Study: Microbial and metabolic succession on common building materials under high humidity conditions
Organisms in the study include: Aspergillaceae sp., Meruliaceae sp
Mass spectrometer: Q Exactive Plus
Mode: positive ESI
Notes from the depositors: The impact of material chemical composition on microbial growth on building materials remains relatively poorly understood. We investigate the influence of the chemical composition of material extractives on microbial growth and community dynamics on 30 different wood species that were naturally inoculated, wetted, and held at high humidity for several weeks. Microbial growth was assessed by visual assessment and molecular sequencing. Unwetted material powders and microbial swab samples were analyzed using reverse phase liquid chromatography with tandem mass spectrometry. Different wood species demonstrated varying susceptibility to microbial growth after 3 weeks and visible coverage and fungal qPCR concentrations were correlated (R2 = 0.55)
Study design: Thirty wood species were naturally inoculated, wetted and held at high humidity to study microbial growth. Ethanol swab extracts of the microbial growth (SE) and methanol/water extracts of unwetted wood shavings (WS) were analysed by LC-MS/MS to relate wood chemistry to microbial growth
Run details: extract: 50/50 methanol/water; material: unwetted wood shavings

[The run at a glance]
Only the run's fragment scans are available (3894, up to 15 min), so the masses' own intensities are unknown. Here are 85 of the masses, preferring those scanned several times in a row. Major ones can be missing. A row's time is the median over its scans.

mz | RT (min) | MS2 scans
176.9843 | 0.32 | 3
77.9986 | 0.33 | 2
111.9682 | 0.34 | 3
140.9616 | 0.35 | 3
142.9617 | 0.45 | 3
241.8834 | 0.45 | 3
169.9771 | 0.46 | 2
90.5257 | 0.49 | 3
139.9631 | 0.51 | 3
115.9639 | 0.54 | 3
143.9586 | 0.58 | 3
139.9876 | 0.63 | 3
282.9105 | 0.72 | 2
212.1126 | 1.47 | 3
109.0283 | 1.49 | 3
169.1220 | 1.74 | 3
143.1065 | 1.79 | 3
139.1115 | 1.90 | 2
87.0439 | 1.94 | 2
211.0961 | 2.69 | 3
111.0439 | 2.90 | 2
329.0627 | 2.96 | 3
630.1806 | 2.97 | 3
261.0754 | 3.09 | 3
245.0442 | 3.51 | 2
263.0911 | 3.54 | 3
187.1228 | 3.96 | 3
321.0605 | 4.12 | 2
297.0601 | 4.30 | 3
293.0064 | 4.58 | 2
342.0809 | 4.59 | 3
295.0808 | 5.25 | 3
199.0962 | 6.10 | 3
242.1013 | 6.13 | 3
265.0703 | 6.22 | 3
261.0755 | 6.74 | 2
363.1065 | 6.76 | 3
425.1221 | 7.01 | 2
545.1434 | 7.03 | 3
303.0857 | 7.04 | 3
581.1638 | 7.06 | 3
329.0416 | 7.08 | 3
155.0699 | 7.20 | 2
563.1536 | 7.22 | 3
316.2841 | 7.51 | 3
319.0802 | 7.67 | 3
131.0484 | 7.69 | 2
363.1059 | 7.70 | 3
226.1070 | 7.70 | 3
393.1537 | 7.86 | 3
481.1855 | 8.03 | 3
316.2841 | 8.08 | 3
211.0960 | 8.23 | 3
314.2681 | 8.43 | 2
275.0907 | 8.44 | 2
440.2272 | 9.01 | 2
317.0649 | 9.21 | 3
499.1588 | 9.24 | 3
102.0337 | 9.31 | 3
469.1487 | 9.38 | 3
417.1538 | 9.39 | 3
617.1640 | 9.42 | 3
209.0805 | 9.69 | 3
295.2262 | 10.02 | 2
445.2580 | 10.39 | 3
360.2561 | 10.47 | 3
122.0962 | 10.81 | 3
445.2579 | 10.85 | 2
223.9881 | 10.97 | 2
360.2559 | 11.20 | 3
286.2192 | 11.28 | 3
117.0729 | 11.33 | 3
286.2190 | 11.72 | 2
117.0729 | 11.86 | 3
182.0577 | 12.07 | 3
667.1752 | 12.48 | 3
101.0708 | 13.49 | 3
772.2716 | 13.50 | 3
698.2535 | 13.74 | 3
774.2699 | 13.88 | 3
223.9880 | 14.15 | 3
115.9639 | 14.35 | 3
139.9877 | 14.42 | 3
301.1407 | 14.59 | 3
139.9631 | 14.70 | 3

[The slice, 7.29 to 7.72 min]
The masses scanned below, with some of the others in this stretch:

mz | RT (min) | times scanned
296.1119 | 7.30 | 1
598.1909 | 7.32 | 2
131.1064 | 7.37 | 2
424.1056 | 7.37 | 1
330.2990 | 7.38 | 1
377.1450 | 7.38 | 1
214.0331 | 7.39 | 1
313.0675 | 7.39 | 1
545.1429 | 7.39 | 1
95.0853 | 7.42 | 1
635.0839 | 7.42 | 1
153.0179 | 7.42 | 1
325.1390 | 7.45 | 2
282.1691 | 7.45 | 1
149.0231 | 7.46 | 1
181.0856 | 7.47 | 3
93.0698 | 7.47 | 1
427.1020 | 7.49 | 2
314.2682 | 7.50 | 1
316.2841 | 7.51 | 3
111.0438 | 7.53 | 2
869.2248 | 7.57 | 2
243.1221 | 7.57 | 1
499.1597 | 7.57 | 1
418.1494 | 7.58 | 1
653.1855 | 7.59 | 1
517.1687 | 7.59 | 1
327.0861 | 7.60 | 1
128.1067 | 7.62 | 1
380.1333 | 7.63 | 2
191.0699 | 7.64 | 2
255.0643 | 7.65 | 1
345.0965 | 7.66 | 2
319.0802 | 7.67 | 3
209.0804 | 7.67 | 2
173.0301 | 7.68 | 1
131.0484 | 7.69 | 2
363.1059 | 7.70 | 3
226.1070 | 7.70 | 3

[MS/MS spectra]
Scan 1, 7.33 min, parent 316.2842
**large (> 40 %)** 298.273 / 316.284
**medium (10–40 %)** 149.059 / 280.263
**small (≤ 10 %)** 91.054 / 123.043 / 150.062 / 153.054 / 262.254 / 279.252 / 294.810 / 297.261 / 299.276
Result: Ion C18H38NO3+, likely [M+H]+ of C18H37NO3; structure open.
Fragment ions: 316.284 C18H38NO3+ precursor | 298.273 C18H36NO2+ (H2O lost) | 280.263 C18H34NO+ (2 H2O lost) | 262.254 C18H32N+ (3 H2O lost) | 91.054 C7H7+
Ranked candidates for C18H37NO3 [M+H]+: Prosopine, CC(O)CCCCCCCCCCC1CCC(O)C(CO)N1: 14% | not listed: 86%

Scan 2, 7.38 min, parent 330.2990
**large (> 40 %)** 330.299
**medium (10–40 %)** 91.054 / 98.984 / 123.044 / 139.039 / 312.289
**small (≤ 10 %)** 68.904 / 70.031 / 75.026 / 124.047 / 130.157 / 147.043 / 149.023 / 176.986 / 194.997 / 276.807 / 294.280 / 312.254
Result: Ion C19H40NO3+, likely [M+H]+ of C19H39NO3; structure open.

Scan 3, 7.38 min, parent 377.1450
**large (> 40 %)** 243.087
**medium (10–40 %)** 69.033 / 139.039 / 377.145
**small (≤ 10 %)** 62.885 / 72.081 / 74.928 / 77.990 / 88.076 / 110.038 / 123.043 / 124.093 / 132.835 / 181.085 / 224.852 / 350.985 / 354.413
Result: Tentatively Riboflavin, Cc1cc2nc3c(=O)[nH]c(=O)nc-3n(CC(O)C(O)C(O)CO)c2cc1C (C17H20N4O6, [M+H]+). Likely class: Pteridines and derivatives.
Fragment ions: 377.145 C17H21N4O6+ precursor | 243.087 C12H11N4O2+ (C5H10O4 lost) | 181.085 C10H13O3+ (C7H8N4O3 lost) | 139.039 C7H7O3+ | 123.043 C7H7O2+ | 88.076 C4H10NO+ | 72.081 C4H10N+ | 69.033 C4H5O+
Ranked candidates for C17H20N4O6 [M+H]+: Riboflavin, Cc1cc2nc3c(=O)[nH]c(=O)nc-3n(CC(O)C(O)C(O)CO)c2cc1C: 56% | Cc1ccc2c(nc3c(=O)[nH]c(=O)nc-3n2CC(O)C(O)C(O)CO)c1C: 13% | not listed: 31%

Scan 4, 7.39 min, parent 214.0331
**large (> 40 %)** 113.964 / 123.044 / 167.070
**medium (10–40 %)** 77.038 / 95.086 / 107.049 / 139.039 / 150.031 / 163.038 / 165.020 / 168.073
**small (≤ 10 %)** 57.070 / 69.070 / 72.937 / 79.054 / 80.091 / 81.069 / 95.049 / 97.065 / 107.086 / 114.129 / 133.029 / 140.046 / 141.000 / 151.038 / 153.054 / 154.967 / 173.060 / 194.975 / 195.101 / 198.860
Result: Small ions: 139.039 C7H7O3+.

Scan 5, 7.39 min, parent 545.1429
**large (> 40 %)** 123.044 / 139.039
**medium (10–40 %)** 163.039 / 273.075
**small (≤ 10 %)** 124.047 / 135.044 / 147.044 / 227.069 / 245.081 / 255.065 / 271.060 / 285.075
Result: Composition C30H25O10+; not identified further. Likely class: Flavonoids.
Fragment ions: 273.075 C15H13O5+ | 271.060 C15H11O5+ | 255.065 C15H11O4+ | 245.081 C14H13O4+ | 163.039 C9H7O3+ | 147.044 C9H7O2+ | 139.039 C7H7O3+ | 123.044 C7H7O2+

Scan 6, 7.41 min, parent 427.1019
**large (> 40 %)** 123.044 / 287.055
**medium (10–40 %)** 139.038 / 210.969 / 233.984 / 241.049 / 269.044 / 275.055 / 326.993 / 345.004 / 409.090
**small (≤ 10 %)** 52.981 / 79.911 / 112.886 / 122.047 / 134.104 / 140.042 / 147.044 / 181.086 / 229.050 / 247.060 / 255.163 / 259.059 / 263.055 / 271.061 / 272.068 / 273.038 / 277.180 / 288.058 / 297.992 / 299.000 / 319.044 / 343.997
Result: Ion C22H19O9+, likely [M+H]+ of C22H18O9; structure open.
Fragment ions: 409.090 C22H17O8+ (H2O lost) | 319.044 C15H11O8+ (C7H8O lost) | 287.055 C15H11O6+ (C7H8O3 lost) | 275.055 C14H11O6+ (C8H8O3 lost) | 273.038 C14H9O6+ (C8H10O3 lost) | 269.044 C15H9O5+ (C7H10O4 lost) | 263.055 C13H11O6+ (C9H8O3 lost) | 241.049 C14H9O4+ (C8H10O5 lost) | 147.044 C9H7O2+ | 139.038 C7H7O3+ | 123.044 C7H7O2+

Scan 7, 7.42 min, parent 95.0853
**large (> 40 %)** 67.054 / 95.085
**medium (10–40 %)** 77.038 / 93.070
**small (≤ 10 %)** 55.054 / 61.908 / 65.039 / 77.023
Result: Composition C7H11+; not identified further.
Fragment ions: 95.085 C7H11+ precursor | 67.054 C5H7+ (C2H4 lost) | 65.039 C5H5+ (C2H6 lost) | 55.054 C4H7+ (C3H4 lost)

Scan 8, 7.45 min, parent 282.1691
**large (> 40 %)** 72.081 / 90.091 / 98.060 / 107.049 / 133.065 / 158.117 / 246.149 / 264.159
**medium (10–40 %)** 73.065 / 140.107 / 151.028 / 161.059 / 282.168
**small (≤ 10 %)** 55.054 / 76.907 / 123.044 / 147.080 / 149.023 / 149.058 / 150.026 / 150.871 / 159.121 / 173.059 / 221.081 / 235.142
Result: Composition C15H24NO4+; not identified further.
Fragment ions: 282.168 C15H24NO4+ precursor | 264.159 C15H22NO3+ (H2O lost) | 246.149 C15H20NO2+ (2 H2O lost) | 158.117 C8H16NO2+ (C7H8O2 lost) | 149.023 C8H5O3+ | 147.080 C10H11O+ (C5H13NO3 lost) | 140.107 C8H14NO+ (C7H10O3 lost) | 133.065 C9H9O+ (C6H15NO3 lost) | 123.044 C7H7O2+ (C8H17NO2 lost) | 107.049 C7H7O+ (C8H17NO3 lost) | 98.060 C5H8NO+ (C10H16O3 lost) | 90.091 C4H12NO+ (C11H12O3 lost) | 73.065 C4H9O+ | 72.081 C4H10N+ | 55.054 C4H7+

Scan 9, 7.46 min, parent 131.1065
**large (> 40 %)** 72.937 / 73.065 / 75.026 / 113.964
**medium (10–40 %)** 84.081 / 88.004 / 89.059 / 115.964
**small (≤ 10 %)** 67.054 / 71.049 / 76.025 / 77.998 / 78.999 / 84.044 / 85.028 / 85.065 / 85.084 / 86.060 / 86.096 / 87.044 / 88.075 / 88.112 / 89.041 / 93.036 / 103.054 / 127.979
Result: Mass differences fit C3H6 to 89.059. Small ions: 89.059 C4H9O2+, 84.081 C5H10N+, 73.065 C4H9O+. Commonly read as 84.081 (lysine or pipecolate immonium), though other structures fit.

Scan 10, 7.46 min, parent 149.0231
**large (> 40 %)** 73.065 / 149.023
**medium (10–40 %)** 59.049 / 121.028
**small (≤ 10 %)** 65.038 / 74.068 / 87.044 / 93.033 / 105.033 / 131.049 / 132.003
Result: Tentative composition C8H5O3+. May be an in-source fragment.

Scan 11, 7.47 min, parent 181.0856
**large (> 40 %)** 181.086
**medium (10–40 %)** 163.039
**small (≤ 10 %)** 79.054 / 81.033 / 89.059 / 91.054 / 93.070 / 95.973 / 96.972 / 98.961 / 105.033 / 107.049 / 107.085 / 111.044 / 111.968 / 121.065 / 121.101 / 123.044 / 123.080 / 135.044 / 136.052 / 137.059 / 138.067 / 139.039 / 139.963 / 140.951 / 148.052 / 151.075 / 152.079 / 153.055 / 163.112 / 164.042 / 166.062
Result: Ion C10H13O3+, likely [M+H]+ of C10H12O3; structure open.
Fragment ions: 181.086 C10H13O3+ precursor | 153.055 C8H9O3+ (C2H4 lost) | 151.075 C9H11O2+ (CH2O lost) | 148.052 C9H8O2+• | 139.039 C7H7O3+ (C3H6 lost) | 138.067 C8H10O2+• | 137.059 C8H9O2+ (C2H4O lost) | 135.044 C8H7O2+ (C2H6O lost) | 123.080 C8H11O+ (C2H2O2 lost) | 123.044 C7H7O2+ (C3H6O lost) | 121.065 C8H9O+ (C2H4O2 lost) | 111.044 C6H7O2+ (C4H6O lost) | 107.085 C8H11+ (C2H2O3 lost) | 107.049 C7H7O+ (C3H6O2 lost) | 105.033 C7H5O+ (C3H8O2 lost) | 93.070 C7H9+ (C3H4O3 lost) | 91.054 C7H7+ (C3H6O3 lost) | 89.059 C4H9O2+ (C6H4O lost) | 81.033 C5H5O+ (C5H8O2 lost) | 79.054 C6H7+ (C4H6O3 lost)

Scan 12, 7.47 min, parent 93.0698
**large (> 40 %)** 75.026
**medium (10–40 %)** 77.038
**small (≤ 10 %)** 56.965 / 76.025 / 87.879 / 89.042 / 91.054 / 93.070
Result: Composition C7H9+; not identified further. May be an in-source fragment. Much of the strong signal is not assigned to this ion.

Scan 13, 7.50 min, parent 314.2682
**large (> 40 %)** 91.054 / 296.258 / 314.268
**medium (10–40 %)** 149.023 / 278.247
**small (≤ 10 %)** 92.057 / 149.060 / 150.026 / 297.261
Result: Tentative composition C18H36NO3+. The call may need more than this one scan.
Fragment ions: 314.268 C18H36NO3+ precursor | 296.258 C18H34NO2+ (H2O lost) | 278.247 C18H32NO+ (2 H2O lost) | 91.054 C7H7+

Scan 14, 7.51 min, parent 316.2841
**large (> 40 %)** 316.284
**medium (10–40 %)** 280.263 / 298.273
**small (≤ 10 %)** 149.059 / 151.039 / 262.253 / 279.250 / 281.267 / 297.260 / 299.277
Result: Ion C18H38NO3+, likely [M+H]+ of C18H37NO3; structure open.
Fragment ions: 316.284 C18H38NO3+ precursor | 298.273 C18H36NO2+ (H2O lost) | 280.263 C18H34NO+ (2 H2O lost) | 262.253 C18H32N+ (3 H2O lost)

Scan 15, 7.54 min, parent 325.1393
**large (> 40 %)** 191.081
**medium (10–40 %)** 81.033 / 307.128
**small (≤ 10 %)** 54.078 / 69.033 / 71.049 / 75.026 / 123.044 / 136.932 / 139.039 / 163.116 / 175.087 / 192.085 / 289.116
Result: [M+H]+ of C15H20N2O6, probably Quinoxalinedione + 2Methyl +, Cc1cc2[nH]c(=O)c(=O)n(CC(O)C(O)C(O)CO)c2cc1C. Likely class: Diazanaphthalenes.
Fragment ions: 307.128 C15H19N2O5+ (H2O lost) | 191.081 C10H11N2O2+ (C5H10O4 lost) | 175.087 C10H11N2O+ (C5H10O5 lost) | 139.039 C7H7O3+ (C8H14N2O3 lost) | 123.044 C7H7O2+ | 81.033 C5H5O+ | 69.033 C4H5O+
Ranked candidates for C15H20N2O6 [M+H]+: Quinoxalinedione + 2Methyl +, Cc1cc2[nH]c(=O)c(=O)n(CC(O)C(O)C(O)CO)c2cc1C: 82% | not listed: 18%

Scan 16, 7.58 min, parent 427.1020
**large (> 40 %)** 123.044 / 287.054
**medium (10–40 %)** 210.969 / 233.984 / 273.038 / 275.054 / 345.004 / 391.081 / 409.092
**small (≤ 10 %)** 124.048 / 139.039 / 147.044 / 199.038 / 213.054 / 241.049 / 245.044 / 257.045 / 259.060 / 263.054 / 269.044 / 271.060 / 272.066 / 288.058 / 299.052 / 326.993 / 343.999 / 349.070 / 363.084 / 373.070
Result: Ion C22H19O9+, likely [M+H]+ of C22H18O9; structure open.
Fragment ions: 409.092 C22H17O8+ (H2O lost) | 391.081 C22H15O7+ (2 H2O lost) | 363.084 C21H15O6+ (CH2O2 + H2O lost) | 287.054 C15H11O6+ (C7H8O3 lost) | 275.054 C14H11O6+ (C8H8O3 lost) | 273.038 C14H9O6+ (C8H10O3 lost) | 269.044 C15H9O5+ (C7H10O4 lost) | 263.054 C13H11O6+ (C9H8O3 lost) | 259.060 C14H11O5+ (C8H8O4 lost) | 245.044 C13H9O5+ (C9H10O4 lost) | 241.049 C14H9O4+ (C8H10O5 lost) | 213.054 C13H9O3+ | 147.044 C9H7O2+ | 139.039 C7H7O3+ | 123.044 C7H7O2+

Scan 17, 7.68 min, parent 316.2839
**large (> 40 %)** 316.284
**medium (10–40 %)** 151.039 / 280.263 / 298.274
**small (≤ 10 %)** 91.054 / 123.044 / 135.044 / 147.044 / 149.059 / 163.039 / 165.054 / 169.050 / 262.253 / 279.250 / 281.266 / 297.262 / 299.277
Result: Ion C18H38NO3+, likely [M+H]+ of C18H37NO3; structure open.
Fragment ions: 316.284 C18H38NO3+ precursor | 298.274 C18H36NO2+ (H2O lost) | 280.263 C18H34NO+ (2 H2O lost) | 262.253 C18H32N+ (3 H2O lost)
Ranked candidates for C18H37NO3 [M+H]+: Prosopine, CC(O)CCCCCCCCCCC1CCC(O)C(CO)N1: 26% | not listed: 74%

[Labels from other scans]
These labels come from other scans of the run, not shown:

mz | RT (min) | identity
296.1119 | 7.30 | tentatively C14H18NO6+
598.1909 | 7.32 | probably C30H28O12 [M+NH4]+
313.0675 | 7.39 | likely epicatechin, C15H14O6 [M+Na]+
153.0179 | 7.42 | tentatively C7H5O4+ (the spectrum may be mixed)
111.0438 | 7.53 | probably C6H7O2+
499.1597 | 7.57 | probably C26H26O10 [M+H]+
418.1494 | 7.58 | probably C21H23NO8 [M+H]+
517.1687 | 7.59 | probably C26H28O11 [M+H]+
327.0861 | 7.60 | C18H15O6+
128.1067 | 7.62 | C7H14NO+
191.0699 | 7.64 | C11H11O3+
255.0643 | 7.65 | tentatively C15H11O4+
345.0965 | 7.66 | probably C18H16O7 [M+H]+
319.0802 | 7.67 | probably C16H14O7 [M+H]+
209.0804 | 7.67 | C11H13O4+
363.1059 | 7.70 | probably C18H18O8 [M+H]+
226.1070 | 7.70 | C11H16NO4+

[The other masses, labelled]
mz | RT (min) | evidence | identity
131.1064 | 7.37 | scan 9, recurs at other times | unknown (perhaps background, or a peak's tail)
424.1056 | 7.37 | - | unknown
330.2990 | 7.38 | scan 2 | probably C19H39NO3 [M+H]+
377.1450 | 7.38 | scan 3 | tentatively Riboflavin, C17H20N4O6 [M+H]+
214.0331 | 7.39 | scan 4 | unknown
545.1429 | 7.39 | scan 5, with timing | probably [M+H-2H2O]+ of the molecule that gives 598.1909 (C30H28O12)
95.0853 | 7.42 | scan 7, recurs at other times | C7H11+ (perhaps background, or a peak's tail)
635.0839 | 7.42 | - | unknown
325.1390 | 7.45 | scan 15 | likely Quinoxalinedione + 2Methyl +, C15H20N2O6 [M+H]+
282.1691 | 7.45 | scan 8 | C15H24NO4+
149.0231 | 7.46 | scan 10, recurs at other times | tentatively C8H5O3+ (perhaps background, or a peak's tail)
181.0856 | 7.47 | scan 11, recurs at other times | probably C10H12O3 [M+H]+ (perhaps background, or a peak's tail)
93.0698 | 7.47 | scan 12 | probably C7H9+ (the spectrum may be mixed)
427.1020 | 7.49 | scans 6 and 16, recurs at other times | probably C22H18O9 [M+H]+ (perhaps background, or a peak's tail)
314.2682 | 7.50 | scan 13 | tentatively C18H36NO3+
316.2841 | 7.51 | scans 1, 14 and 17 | probably C18H37NO3 [M+H]+
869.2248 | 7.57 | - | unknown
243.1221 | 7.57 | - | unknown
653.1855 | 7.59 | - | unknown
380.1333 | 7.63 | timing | probably [M+NH4]+ of the molecule that gives 363.1059 (C18H18O8)
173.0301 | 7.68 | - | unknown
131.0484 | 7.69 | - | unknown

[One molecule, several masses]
- At 7.32 min, 2 masses probably come from one molecule, C30H28O12: 598.1909 [M+NH4]+ and 545.1429 [M+H-2H2O]+.
- At 7.70 min, 2 masses probably come from one molecule, C18H18O8: 363.1059 [M+H]+ and 380.1333 [M+NH4]+.